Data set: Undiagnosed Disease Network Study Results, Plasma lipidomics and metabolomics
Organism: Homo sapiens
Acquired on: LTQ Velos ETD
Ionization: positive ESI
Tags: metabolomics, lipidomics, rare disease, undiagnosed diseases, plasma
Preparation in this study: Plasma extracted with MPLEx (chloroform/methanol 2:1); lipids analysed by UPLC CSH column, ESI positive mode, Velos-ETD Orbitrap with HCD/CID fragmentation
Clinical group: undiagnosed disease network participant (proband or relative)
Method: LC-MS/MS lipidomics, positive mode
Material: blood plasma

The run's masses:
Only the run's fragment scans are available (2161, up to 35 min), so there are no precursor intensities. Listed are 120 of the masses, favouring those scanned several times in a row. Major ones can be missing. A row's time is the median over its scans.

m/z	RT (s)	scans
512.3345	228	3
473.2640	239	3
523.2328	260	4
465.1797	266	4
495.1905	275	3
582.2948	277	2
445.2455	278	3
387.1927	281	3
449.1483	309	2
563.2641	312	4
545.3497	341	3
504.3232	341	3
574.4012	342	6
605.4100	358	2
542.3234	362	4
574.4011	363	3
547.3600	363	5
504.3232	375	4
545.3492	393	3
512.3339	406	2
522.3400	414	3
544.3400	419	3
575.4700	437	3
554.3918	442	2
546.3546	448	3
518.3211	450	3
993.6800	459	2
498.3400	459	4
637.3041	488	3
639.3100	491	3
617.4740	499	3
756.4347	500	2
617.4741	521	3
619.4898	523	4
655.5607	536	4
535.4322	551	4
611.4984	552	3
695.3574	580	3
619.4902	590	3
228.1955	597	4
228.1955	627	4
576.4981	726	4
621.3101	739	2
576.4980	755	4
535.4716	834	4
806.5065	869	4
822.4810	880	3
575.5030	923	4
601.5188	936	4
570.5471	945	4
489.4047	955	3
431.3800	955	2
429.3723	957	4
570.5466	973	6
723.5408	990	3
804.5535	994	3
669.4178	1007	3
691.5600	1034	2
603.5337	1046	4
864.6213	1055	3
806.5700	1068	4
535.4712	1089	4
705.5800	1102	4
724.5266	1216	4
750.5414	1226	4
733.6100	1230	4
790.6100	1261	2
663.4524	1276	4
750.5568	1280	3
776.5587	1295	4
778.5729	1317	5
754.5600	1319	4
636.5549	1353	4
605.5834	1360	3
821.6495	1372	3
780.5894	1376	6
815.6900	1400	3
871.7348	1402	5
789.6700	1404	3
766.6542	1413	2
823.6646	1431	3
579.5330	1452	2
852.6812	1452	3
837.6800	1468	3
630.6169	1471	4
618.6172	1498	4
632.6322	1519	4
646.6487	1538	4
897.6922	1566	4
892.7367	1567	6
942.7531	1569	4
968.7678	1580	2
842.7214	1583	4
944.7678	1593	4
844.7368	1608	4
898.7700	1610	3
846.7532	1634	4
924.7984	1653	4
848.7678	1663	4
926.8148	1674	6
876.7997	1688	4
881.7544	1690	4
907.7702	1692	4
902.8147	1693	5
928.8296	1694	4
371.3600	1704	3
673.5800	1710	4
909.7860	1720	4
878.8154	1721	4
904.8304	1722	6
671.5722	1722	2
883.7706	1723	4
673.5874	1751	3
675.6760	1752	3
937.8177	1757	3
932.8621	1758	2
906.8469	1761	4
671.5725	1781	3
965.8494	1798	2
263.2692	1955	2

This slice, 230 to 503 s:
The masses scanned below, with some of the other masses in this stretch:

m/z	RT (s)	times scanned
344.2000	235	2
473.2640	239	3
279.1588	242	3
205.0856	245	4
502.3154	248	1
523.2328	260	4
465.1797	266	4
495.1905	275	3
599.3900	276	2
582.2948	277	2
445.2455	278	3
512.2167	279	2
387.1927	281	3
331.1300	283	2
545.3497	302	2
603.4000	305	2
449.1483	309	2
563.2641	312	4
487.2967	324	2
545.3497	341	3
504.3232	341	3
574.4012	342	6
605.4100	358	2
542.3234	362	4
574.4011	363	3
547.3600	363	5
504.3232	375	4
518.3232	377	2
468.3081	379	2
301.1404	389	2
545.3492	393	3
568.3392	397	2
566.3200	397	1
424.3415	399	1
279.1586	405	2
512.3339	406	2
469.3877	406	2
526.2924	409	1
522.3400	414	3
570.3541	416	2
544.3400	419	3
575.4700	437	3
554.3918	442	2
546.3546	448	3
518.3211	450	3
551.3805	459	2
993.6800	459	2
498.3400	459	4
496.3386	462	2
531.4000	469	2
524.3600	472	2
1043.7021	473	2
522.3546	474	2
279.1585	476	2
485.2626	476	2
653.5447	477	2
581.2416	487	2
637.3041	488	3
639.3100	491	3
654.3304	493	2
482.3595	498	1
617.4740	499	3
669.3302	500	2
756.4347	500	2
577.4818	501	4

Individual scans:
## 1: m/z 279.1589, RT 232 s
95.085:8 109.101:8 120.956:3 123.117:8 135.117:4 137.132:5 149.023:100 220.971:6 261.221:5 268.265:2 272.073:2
[M+H]+ of C16H22O4; a weak lead is Dibutyl phthalate, CCCCOC(=O)c1ccccc1C(=O)OCCCC or something close to it. Class: Benzene and substituted derivatives.
Peaks:
  149.023: C8H5O3+
  137.132: C10H17+
  123.117: C9H15+
  109.101: C8H13+
  95.085: C7H11+

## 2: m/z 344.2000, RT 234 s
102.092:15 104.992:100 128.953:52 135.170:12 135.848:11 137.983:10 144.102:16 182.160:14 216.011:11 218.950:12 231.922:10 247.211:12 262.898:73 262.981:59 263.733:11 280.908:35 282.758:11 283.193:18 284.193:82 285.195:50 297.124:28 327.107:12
By mass alone: 144.102 C7H14NO2+, 102.092 C5H12NO+.

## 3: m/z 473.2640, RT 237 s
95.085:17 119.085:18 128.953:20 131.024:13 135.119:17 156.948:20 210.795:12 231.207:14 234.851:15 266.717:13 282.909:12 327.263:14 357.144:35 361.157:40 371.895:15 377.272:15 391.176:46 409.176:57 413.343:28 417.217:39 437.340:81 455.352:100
By mass alone: 119.085 C9H11+, 95.085 C7H11+.

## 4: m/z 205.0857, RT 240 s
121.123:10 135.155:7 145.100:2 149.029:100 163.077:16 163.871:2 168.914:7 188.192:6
Ion formula probably C12H13O3+. This scan alone may not settle the call. Much of the strong signal is not assigned to this ion.

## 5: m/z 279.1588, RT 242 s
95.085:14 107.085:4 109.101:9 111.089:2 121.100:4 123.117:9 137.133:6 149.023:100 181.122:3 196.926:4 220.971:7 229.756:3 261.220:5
[M+H]+ of C16H22O4; a weak lead is Dibutyl phthalate, CCCCOC(=O)c1ccccc1C(=O)OCCCC or something close to it. Class: Benzene and substituted derivatives.
Peaks:
  149.023: C8H5O3+
  137.133: C10H17+
  123.117: C9H15+
  121.100: C9H13+
  109.101: C8H13+
  95.085: C7H11+

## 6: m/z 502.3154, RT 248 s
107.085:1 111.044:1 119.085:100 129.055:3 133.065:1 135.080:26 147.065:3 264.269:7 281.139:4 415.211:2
The ion is best explained as C29H44NO6+.
Peaks:
  264.269: C18H34N+
  135.080: C9H11O+
  119.085: C9H11+

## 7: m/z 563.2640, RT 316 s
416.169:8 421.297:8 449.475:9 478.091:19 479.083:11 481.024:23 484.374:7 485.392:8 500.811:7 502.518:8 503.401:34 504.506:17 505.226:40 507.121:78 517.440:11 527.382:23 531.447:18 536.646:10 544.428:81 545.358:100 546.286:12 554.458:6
Ion formula probably C34H35N4O4+. This scan alone may not settle the call. Much of the strong signal is not assigned to this ion.

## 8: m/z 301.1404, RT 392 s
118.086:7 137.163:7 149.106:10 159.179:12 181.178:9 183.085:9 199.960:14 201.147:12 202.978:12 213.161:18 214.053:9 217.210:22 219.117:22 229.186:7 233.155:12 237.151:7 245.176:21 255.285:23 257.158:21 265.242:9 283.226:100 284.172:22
Composition C16H22NaO4+; not identified further. Another ion of the same compound would help confirm this. Much of the strong signal is not assigned to this ion.

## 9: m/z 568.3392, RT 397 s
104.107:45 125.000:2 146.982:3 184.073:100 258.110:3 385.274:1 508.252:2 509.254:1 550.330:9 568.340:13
Likely the lipid LPC 22:6 (C30H50NO7P, [M+H]+).
Peaks:
  568.340: C30H51NO7P+ (precursor)
  550.330: C30H49NO6P+
  184.073: C5H15NO4P+
  104.107: C5H14NO+

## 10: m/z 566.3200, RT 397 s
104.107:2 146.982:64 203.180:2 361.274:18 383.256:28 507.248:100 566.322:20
Likely the lipid LPC 20:4 (C28H50NO7P, [M+Na]+).
Peaks:
  566.322: C28H50NNaO7P+ (precursor)
  507.248: C25H41NaO7P+
  361.274: C23H37O3+
  146.982: C2H5NaO4P+

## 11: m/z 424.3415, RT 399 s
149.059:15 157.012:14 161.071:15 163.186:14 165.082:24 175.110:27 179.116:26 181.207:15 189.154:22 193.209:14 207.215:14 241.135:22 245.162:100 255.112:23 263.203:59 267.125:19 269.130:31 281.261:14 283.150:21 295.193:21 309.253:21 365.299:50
Ion formula probably C25H46NO4+.

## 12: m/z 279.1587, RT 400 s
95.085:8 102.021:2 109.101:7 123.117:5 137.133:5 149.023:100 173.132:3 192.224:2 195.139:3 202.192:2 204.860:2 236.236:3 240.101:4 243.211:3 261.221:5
[M+H]+ of C16H22O4; a weak lead is Dibutyl phthalate, CCCCOC(=O)c1ccccc1C(=O)OCCCC or something close to it.
Peaks:
  149.023: C8H5O3+
  137.133: C10H17+
  123.117: C9H15+
  109.101: C8H13+
  95.085: C7H11+

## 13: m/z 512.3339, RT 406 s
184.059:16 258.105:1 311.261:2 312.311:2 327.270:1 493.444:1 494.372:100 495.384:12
Ion formula probably C24H51NO8P+. This scan alone may not settle the call. Much of the strong signal is not assigned to this ion.

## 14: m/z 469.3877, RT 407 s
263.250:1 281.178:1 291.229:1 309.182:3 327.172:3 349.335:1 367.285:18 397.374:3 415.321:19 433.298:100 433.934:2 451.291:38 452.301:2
Ion formula probably C28H53O5+. This scan alone may not settle the call. Much of the strong signal is not assigned to this ion.

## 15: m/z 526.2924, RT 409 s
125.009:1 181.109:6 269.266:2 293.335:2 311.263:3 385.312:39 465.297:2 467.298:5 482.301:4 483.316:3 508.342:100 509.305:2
Composition C27H45NO7P+; not identified further. This scan alone may not settle the call.

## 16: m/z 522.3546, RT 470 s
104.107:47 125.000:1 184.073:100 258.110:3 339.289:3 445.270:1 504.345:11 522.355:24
lysophosphatidylcholine; LPC 18:1; C26H52NO7P; [M+H]+. The chain is known only by its carbons and double bonds.
Peaks:
  522.355: C26H53NO7P+ (precursor)
  504.345: C26H51NO6P+
  184.073: C5H15NO4P+
  104.107: C5H14NO+

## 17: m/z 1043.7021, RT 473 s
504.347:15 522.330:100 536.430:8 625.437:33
Appears at about the same time as scan 16, and together they fit one molecule, C26H52NO7P, as [M+H]+ there and [2M+H]+ here. That would make the ion C52H105N2O14P2+.

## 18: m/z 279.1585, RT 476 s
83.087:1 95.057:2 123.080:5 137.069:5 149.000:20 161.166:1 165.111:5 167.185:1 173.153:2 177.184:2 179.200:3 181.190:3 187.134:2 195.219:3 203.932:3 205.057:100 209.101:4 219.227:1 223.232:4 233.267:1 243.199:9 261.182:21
Composition C16H23O4+; not identified further. This scan alone may not settle the call. Much of the strong signal is not assigned to this ion.

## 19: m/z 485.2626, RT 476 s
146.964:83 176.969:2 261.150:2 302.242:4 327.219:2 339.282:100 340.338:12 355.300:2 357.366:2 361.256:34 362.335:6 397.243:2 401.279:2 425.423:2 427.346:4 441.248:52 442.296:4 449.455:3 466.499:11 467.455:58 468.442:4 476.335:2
Composition C23H43NaO7P+; not identified further. This scan alone may not settle the call.

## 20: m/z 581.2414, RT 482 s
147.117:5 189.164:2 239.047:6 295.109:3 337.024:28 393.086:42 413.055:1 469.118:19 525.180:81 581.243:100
Formula candidates: C29H43O8P2+, score 0.20; C23H42NaO15+, score 0.08. Neutral losses: C4H8 to 525.180. By mass alone: 147.117 C11H15+.

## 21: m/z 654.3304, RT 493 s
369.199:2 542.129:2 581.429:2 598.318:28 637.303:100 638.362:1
Ion C33H54NO8P2+, likely [M+NH4]+ of C33H50O8P2; structure open. This scan alone may not settle the call.
Structure candidates for C33H50O8P2 [M+NH4]+, most likely first:
  CC(C)(C)c1ccc(OP2(=O)OCC3(CO2)COP(=O)(Oc2ccc(C(C)(C)C)cc2C(C)(C)C)OC3)c(C(C)(C)C)c1, p=28%
  not listed, p=72%
Peaks:
  637.303: C33H51O8P2+
  598.318: C31H52O7P2+•

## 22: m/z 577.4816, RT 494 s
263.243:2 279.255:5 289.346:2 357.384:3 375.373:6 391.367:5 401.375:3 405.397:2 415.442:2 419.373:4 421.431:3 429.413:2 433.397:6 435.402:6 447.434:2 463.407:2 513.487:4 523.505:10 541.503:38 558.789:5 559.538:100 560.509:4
Composition C36H65O5+; not identified further. This scan alone may not settle the call. Much of the strong signal is not assigned to this ion.

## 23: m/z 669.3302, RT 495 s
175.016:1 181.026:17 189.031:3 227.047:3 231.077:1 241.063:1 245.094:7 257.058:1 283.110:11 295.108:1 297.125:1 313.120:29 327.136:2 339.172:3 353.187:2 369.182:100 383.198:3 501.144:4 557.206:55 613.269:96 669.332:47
Formula candidates: C41H46N2NaO5+, score 0.12. Neutral losses: C4H8 to 613.269.

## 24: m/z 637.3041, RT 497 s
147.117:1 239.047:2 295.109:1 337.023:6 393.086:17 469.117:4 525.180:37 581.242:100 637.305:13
Formula candidates: C27H50NaO15+, score 0.45. Neutral losses: C4H8 to 581.242.

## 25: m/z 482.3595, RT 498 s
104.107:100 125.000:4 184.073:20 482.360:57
Likely the lipid LPC O-16:0 (C24H52NO6P, [M+H]+).
Peaks:
  482.360: C24H53NO6P+ (precursor)
  184.073: C5H15NO4P+
  104.107: C5H14NO+

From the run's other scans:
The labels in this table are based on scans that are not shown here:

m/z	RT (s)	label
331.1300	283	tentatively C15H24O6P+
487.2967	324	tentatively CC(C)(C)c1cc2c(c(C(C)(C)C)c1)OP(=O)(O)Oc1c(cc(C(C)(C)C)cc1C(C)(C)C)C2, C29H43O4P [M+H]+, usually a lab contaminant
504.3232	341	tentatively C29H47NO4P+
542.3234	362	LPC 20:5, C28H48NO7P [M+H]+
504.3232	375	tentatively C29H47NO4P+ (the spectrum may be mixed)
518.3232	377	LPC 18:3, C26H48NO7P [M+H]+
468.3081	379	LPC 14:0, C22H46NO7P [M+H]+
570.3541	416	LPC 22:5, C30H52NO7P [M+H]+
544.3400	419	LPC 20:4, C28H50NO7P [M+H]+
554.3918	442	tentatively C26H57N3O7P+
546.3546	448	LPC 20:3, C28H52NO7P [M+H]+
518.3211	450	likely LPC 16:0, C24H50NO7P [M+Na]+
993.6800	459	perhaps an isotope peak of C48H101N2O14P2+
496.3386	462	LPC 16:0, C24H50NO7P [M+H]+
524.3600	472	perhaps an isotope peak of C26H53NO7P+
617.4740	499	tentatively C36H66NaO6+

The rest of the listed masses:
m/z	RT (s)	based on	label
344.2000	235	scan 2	no label
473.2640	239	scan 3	no label
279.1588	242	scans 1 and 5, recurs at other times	tentatively Dibutyl phthalate or an isomer, C16H22O4 [M+H]+, usually a lab contaminant (perhaps background, or a peak's tail)
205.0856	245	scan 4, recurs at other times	tentatively C12H13O3+ (the spectrum may be mixed) (perhaps background, or a peak's tail)
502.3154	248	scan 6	C29H44NO6+
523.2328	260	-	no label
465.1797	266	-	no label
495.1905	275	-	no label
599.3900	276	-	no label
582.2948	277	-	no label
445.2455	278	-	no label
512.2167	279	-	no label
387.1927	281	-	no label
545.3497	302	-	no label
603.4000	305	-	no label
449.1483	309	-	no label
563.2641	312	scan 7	tentatively C34H35N4O4+ (the spectrum may be mixed)
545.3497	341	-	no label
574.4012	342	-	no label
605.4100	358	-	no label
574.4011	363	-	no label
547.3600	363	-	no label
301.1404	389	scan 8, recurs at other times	probably C16H22NaO4+ (the spectrum may be mixed) (perhaps background, or a peak's tail)
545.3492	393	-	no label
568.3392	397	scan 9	likely LPC 22:6, C30H50NO7P [M+H]+
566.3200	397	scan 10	likely LPC 20:4, C28H50NO7P [M+Na]+
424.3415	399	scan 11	tentatively C25H46NO4+
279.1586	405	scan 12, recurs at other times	tentatively Dibutyl phthalate or an isomer, C16H22O4 [M+H]+, usually a lab contaminant (perhaps background, or a peak's tail)
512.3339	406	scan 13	tentatively C24H51NO8P+ (the spectrum may be mixed)
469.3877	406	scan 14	tentatively C28H53O5+ (the spectrum may be mixed)
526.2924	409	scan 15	probably C27H45NO7P+
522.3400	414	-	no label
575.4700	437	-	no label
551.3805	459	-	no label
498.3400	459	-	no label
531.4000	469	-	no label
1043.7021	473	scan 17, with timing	probably [2M+H]+ of the molecule that gives 522.3546 (LPC 18:1)
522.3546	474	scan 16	LPC 18:1, C26H52NO7P [M+H]+
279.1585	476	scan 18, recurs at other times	probably C16H23O4+ (the spectrum may be mixed) (perhaps background, or a peak's tail)
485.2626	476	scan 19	probably C23H43NaO7P+
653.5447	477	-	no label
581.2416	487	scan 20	no label
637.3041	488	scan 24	no label
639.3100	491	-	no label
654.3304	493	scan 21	probably C33H50O8P2 [M+NH4]+
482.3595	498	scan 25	likely LPC O-16:0, C24H52NO6P [M+H]+
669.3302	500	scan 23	no label
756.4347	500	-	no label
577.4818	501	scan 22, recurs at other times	probably C36H65O5+ (the spectrum may be mixed) (perhaps background, or a peak's tail)

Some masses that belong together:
- At 474 s, 2 masses probably come from one molecule, LPC 18:1 (C26H52NO7P): 522.3546 [M+H]+ and 1043.7021 [2M+H]+.